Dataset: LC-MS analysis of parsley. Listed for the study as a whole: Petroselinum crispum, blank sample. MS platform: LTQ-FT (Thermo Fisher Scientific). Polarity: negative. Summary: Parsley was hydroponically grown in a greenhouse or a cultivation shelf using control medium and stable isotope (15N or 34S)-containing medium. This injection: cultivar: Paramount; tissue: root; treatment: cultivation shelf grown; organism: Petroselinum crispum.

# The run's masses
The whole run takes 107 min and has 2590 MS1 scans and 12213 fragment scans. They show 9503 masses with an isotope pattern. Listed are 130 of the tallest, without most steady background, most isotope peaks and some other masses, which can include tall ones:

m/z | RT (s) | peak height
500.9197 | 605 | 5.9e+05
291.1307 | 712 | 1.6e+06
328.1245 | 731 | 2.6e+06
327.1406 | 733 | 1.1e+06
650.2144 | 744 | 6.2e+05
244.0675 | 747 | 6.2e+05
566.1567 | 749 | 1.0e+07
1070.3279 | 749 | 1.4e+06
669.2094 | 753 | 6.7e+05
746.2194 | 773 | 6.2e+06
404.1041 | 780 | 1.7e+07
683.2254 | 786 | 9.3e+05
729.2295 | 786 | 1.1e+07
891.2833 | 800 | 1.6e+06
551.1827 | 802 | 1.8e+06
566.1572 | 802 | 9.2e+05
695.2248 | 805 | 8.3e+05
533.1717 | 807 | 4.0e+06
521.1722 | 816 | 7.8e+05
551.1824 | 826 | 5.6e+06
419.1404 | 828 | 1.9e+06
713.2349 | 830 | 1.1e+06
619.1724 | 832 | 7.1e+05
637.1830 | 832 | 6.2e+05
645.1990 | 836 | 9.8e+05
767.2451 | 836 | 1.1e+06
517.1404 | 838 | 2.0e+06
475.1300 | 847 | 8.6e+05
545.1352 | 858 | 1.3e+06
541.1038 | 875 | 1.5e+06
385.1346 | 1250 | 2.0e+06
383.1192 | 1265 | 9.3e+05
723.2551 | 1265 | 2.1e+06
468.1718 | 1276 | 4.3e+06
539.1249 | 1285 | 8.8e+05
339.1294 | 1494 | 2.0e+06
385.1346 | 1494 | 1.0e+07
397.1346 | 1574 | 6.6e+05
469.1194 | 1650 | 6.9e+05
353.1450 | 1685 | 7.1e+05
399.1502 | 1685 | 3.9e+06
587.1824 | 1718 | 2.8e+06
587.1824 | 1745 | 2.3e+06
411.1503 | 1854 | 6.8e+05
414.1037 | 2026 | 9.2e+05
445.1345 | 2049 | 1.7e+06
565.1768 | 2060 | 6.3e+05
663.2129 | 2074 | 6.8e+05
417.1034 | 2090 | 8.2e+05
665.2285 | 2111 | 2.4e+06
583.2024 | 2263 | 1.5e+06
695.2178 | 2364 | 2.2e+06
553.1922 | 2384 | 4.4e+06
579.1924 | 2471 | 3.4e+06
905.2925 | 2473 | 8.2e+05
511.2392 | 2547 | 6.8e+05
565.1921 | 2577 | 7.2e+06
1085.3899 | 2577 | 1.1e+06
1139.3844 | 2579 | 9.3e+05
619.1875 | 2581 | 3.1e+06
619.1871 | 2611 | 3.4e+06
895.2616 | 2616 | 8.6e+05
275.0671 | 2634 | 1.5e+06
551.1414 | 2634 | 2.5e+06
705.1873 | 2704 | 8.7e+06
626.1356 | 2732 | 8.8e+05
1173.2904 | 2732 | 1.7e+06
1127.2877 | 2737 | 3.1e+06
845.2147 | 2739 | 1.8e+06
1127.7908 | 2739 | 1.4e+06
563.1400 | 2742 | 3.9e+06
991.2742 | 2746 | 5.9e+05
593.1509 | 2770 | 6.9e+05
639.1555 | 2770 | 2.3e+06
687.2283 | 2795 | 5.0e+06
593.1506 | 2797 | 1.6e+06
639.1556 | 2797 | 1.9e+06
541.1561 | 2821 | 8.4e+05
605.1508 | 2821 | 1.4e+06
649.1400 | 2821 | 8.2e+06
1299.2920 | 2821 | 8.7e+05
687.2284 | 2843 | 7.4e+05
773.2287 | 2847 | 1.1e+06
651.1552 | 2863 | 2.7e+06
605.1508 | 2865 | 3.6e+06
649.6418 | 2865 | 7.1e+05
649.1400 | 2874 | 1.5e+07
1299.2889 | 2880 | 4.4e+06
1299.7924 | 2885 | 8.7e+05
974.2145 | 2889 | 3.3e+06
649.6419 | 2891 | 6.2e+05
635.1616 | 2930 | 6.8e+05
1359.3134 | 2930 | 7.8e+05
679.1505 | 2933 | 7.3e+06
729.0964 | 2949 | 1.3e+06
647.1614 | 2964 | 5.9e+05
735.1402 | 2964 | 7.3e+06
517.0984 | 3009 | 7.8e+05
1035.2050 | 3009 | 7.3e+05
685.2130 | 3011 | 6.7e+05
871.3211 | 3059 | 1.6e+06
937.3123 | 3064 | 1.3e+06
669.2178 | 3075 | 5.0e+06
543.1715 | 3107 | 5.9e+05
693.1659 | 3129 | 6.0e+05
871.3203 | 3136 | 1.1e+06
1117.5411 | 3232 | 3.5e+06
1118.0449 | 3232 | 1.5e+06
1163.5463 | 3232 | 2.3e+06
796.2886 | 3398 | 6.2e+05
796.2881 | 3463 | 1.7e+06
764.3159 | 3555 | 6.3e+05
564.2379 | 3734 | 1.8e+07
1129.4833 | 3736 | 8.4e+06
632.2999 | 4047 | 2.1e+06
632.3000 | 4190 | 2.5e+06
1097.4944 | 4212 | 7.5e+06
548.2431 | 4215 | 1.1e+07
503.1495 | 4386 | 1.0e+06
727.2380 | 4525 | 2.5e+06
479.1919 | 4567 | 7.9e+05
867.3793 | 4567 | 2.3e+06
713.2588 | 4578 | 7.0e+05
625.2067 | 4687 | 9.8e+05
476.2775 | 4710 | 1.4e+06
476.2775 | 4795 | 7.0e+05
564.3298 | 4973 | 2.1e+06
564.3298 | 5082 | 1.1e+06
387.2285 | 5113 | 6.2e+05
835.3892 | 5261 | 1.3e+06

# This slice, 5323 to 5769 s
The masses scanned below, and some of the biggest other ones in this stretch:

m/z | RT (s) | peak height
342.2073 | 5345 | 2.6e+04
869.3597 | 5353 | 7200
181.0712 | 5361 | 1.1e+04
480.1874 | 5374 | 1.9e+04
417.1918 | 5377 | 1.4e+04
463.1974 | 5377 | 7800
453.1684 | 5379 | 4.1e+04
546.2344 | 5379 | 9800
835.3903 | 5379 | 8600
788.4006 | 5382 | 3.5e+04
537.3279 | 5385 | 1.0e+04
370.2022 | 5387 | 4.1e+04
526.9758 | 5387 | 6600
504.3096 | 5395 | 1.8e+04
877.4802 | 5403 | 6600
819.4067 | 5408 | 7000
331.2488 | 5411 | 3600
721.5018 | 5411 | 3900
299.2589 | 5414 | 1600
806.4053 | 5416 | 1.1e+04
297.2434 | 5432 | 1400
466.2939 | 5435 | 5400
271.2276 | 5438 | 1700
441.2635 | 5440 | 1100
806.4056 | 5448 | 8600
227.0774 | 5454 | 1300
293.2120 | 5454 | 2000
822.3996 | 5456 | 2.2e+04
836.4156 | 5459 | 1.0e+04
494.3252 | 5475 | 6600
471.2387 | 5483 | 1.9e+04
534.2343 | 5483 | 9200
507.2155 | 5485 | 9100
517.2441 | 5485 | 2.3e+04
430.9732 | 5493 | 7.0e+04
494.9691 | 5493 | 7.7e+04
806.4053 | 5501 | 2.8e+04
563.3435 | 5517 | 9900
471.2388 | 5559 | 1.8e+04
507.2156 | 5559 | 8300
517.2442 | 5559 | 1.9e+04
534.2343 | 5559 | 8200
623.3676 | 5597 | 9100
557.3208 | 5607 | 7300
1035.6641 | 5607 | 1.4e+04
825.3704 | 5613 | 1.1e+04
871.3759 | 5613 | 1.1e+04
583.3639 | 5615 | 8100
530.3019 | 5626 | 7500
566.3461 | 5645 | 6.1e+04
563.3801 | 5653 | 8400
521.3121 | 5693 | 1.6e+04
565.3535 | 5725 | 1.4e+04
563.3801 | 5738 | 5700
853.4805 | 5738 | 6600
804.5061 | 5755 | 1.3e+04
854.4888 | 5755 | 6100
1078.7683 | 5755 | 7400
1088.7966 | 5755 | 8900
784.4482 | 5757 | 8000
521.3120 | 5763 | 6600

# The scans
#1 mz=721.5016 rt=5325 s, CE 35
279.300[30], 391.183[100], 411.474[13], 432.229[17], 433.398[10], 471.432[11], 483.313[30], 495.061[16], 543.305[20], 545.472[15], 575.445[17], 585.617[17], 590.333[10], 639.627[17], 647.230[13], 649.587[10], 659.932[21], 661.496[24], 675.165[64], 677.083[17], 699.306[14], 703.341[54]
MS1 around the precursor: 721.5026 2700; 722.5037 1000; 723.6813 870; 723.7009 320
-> Tentative composition C38H74O10P-. Much of the strong signal is not assigned to this ion.

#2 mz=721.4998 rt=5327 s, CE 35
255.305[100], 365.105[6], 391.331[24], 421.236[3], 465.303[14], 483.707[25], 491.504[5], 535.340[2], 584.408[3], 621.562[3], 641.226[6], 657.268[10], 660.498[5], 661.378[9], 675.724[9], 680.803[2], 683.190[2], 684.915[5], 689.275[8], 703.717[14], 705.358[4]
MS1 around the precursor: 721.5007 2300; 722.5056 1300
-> Tentative composition C38H74O10P-. This scan alone may not settle the call. Confidence 0.83.
Fragment ions: 255.305 C18H39-

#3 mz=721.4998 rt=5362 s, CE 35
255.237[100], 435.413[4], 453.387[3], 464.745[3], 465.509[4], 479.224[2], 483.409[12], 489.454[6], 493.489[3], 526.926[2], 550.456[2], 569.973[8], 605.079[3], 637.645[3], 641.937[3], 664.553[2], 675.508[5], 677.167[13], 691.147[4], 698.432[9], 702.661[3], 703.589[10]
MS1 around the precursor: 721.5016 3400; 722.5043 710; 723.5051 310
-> Tentative composition C38H74O10P-. Much of the strong signal is not assigned to this ion.

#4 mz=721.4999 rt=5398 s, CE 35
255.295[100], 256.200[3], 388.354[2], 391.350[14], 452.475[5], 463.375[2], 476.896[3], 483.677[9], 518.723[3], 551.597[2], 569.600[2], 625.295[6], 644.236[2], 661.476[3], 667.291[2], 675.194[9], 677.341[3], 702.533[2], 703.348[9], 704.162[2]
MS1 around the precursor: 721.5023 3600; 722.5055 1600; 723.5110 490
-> Tentative composition C38H74O10P-. This scan alone may not settle the call. Much of the strong signal is not assigned to this ion.

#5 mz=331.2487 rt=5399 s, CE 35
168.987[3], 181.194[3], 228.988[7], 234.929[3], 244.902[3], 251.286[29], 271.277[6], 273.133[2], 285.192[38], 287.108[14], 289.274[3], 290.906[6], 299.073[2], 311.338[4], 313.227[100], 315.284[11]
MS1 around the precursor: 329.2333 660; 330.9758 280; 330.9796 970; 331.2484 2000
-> Tentative composition C18H35O5-. This ion alone may not settle the call. Much of the strong signal is not assigned to this ion.

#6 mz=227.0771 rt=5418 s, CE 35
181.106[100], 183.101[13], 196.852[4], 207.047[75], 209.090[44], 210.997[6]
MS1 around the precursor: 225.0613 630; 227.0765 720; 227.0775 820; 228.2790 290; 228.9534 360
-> Tentative composition C7H15O8-. This ion alone may not settle the call. Much of the strong signal is not assigned to this ion.

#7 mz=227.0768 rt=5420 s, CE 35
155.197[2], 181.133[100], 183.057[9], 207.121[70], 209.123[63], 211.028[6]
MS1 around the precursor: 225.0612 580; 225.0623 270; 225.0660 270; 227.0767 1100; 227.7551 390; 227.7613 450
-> Tentative composition C7H15O8-. This ion alone may not settle the call. Much of the strong signal is not assigned to this ion.

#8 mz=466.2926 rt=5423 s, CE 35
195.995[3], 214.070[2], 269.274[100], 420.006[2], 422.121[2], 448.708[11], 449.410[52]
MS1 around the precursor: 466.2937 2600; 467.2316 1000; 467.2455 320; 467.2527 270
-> Tentative composition C22H45NO7P-. This scan alone may not settle the call.

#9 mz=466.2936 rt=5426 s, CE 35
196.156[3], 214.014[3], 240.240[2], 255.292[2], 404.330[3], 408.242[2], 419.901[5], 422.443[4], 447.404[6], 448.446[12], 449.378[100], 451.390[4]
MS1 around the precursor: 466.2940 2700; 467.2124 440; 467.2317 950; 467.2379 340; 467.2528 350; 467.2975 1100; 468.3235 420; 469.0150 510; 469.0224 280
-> Tentative composition C22H45NO7P-. Much of the strong signal is not assigned to this ion.

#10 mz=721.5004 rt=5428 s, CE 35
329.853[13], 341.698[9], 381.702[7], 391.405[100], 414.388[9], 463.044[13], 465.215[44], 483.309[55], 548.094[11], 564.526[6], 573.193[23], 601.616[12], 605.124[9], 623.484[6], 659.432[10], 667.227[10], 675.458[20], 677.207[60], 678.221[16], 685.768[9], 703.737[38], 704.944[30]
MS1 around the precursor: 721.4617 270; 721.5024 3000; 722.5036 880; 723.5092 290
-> Tentative composition C38H74O10P-. This scan alone may not settle the call. Much of the strong signal is not assigned to this ion.

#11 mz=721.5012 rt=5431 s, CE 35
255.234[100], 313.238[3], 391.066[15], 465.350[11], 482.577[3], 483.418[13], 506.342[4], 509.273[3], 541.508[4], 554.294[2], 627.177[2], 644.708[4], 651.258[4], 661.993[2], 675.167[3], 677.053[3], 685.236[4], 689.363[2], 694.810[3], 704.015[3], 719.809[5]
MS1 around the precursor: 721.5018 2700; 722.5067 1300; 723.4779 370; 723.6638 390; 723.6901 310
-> Tentative composition C38H74O10P-.
Fragment ions: 255.234 C16H31O2-

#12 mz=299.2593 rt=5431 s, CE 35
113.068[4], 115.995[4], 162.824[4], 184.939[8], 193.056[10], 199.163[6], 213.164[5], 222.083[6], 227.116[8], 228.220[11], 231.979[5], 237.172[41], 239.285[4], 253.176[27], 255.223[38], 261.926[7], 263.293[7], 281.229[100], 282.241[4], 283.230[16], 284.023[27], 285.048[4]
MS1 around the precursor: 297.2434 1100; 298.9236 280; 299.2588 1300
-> Tentative composition C18H35O3-. Much of the strong signal is not assigned to this ion.

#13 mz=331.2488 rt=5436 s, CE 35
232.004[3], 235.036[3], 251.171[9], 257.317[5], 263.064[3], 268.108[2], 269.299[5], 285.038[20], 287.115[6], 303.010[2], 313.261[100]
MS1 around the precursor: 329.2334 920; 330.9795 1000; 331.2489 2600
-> Tentative composition C18H35O5-. This ion alone may not settle the call. Much of the strong signal is not assigned to this ion.

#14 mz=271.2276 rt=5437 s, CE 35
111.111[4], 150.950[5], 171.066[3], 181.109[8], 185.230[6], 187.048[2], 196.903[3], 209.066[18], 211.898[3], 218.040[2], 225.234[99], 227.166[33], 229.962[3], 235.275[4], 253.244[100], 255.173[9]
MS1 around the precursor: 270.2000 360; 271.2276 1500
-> Tentative composition C16H31O3-. Much of the strong signal is not assigned to this ion.

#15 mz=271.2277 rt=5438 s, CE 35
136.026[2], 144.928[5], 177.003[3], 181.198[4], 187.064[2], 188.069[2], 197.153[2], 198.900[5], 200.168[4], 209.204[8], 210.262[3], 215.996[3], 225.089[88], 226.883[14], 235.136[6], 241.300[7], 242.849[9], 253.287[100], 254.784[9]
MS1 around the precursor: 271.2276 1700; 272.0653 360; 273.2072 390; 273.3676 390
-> Tentative composition C16H31O3-. Much of the strong signal is not assigned to this ion.

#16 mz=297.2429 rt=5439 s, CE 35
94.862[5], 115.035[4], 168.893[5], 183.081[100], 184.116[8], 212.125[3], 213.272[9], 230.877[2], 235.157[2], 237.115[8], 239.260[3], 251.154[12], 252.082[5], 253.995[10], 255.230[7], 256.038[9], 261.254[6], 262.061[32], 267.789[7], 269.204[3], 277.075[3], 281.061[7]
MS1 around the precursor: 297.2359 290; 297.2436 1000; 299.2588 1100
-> Tentative composition C18H33O3-. Much of the strong signal is not assigned to this ion.

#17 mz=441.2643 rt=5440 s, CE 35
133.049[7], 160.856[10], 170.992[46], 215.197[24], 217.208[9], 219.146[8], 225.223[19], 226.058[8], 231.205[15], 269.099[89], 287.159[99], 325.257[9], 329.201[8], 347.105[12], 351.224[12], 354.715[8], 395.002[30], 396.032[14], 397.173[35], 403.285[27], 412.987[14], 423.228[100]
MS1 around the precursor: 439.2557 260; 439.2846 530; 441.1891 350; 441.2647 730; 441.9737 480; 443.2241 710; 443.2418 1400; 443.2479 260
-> Tentative composition C27H37O5-. Much of the strong signal is not assigned to this ion. The spectrum may be mixed.

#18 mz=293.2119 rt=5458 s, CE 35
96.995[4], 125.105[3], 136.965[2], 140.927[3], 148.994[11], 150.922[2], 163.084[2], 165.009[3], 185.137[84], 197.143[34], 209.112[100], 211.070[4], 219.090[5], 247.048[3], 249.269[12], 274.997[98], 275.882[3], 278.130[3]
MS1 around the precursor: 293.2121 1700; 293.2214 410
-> Composition C18H29O3-; not identified further. This scan alone may not settle the call. Much of the strong signal is not assigned to this ion.

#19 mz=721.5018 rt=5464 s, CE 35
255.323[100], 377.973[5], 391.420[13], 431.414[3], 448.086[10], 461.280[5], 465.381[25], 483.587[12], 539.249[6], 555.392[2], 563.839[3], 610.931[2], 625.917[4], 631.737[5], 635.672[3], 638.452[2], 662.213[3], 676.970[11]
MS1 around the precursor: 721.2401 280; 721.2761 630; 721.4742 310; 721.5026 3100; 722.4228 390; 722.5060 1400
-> Tentative composition C38H74O10P-. This scan alone may not settle the call. Much of the strong signal is not assigned to this ion.

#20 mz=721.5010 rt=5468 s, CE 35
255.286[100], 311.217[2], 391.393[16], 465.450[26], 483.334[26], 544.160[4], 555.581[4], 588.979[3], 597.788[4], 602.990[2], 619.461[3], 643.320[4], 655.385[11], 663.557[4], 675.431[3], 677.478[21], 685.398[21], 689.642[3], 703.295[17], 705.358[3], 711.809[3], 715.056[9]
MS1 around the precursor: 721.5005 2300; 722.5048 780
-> Tentative composition C38H74O10P-. Much of the strong signal is not assigned to this ion.

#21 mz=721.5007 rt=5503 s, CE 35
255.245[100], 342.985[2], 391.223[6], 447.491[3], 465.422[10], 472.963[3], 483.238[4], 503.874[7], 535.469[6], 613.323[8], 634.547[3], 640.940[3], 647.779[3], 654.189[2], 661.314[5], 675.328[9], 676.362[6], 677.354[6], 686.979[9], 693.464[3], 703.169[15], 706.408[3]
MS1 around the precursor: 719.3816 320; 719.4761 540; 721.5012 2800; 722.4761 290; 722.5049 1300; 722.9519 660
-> Formula candidates: C40H69N2O9-, score 0.18. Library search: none.

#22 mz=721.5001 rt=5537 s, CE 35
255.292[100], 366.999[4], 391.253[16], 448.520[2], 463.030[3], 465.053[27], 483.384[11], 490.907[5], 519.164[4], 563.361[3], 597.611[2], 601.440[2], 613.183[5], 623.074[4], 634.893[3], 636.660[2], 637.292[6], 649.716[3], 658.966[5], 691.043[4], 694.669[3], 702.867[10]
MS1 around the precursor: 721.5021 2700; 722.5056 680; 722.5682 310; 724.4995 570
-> Tentative composition C38H74O10P-. This scan alone may not settle the call. Much of the strong signal is not assigned to this ion.

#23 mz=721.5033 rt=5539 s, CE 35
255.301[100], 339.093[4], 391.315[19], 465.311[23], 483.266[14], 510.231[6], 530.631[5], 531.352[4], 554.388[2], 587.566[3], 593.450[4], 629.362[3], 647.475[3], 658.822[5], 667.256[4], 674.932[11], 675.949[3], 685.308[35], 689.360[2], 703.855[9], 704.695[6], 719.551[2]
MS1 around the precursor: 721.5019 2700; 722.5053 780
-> Tentative composition C38H74O10P-. This scan alone may not settle the call. Much of the strong signal is not assigned to this ion.

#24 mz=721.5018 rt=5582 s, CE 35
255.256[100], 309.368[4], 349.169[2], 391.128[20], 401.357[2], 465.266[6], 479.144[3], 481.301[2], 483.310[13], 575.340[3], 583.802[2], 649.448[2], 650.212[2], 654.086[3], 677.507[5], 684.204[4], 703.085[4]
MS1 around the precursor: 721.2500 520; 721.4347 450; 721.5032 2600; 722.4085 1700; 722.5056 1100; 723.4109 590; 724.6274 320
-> Tentative composition C38H74O10P-. This scan alone may not settle the call. Much of the strong signal is not assigned to this ion.

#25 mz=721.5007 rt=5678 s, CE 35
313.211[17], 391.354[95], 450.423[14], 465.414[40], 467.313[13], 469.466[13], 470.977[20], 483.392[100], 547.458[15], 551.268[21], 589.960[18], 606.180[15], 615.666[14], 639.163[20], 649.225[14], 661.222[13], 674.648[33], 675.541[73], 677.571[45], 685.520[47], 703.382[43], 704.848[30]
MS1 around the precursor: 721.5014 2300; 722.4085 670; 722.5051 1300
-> Composition C38H74O10P-; not identified further. This scan alone may not settle the call. Much of the strong signal is not assigned to this ion.

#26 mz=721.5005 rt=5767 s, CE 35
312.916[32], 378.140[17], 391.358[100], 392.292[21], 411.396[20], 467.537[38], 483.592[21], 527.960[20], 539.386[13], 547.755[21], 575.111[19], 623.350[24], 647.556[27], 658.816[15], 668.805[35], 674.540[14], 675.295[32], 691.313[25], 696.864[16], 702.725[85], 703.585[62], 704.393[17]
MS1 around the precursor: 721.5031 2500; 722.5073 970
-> Tentative composition C38H74O10P-. This scan alone may not settle the call. Much of the strong signal is not assigned to this ion.

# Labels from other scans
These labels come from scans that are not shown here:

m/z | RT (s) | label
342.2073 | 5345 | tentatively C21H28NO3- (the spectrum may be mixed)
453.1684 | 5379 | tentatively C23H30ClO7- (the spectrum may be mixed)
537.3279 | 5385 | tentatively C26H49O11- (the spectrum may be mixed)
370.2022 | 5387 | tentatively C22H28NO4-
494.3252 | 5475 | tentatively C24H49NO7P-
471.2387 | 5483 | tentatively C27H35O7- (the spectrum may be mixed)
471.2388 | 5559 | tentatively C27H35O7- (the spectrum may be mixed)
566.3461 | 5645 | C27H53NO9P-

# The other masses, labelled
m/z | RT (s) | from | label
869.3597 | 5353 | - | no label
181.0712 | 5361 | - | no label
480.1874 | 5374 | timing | probably [M+NO3]- of the molecule that gives 453.1684 (tentatively C23H30O7)
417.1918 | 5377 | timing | probably [M-H]- of the molecule that gives 453.1684 (tentatively C23H30O7)
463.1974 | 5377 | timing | probably [M+HCOO]- of the molecule that gives 453.1684 (tentatively C23H30O7)
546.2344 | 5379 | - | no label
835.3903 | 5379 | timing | probably [2M-H]- of the molecule that gives 453.1684 (tentatively C23H30O7)
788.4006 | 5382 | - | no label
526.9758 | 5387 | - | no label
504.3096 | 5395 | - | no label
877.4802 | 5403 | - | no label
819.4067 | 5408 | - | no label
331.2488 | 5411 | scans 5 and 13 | tentatively C18H35O5- (the spectrum may be mixed)
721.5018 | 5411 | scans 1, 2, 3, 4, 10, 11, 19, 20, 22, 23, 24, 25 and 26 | tentatively C38H74O10P- (the spectrum may be mixed)
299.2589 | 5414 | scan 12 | tentatively C18H35O3- (the spectrum may be mixed)
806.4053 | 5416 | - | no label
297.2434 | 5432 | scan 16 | tentatively C18H33O3- (the spectrum may be mixed)
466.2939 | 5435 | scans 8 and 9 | tentatively C22H45NO7P-
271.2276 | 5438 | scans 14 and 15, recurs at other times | tentatively C16H31O3- (the spectrum may be mixed) (perhaps background, or a peak's tail)
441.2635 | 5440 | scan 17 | tentatively C27H37O5- (the spectrum may be mixed)
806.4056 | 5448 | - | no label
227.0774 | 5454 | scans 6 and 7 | tentatively C7H15O8- (the spectrum may be mixed)
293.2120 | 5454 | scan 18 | probably C18H29O3- (the spectrum may be mixed)
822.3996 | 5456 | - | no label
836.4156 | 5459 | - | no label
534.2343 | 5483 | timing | probably [M+NO3]- of the molecule that gives 471.2387 (tentatively C27H36O7)
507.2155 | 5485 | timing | probably [M+Cl]- of the molecule that gives 471.2387 (tentatively C27H36O7)
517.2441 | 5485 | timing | probably [M+HCOO]- of the molecule that gives 471.2387 (tentatively C27H36O7)
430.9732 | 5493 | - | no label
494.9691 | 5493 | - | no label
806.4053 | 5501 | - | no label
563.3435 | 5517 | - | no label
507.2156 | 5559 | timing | probably [M+Cl]- of the molecule that gives 471.2388 (tentatively C27H36O7)
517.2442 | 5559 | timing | probably [M+HCOO]- of the molecule that gives 471.2388 (tentatively C27H36O7)
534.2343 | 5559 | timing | probably [M+NO3]- of the molecule that gives 471.2388 (tentatively C27H36O7)
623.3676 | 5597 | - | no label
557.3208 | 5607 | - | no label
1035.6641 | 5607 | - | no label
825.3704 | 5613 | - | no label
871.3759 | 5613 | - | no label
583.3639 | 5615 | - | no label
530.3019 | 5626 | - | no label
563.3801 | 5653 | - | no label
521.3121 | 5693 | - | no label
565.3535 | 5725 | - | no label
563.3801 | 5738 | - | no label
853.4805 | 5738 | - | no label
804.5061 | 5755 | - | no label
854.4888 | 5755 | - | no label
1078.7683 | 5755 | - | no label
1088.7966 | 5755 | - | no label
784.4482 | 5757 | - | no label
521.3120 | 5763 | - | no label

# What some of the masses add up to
- At 5379 s, 5 masses probably come from one molecule, C23H30O7: 453.1684 [M+Cl]-, 417.1918 [M-H]-, 463.1974 [M+HCOO]-, 480.1874 [M+NO3]- and 835.3903 [2M-H]-.
- At 5483 s, 4 masses probably come from one molecule, C27H36O7: 471.2387 [M-H]-, 517.2441 [M+HCOO]-, 507.2155 [M+Cl]- and 534.2343 [M+NO3]-.
- At 5559 s, 4 masses probably come from one molecule, C27H36O7: 471.2388 [M-H]-, 517.2442 [M+HCOO]-, 507.2156 [M+Cl]- and 534.2343 [M+NO3]-.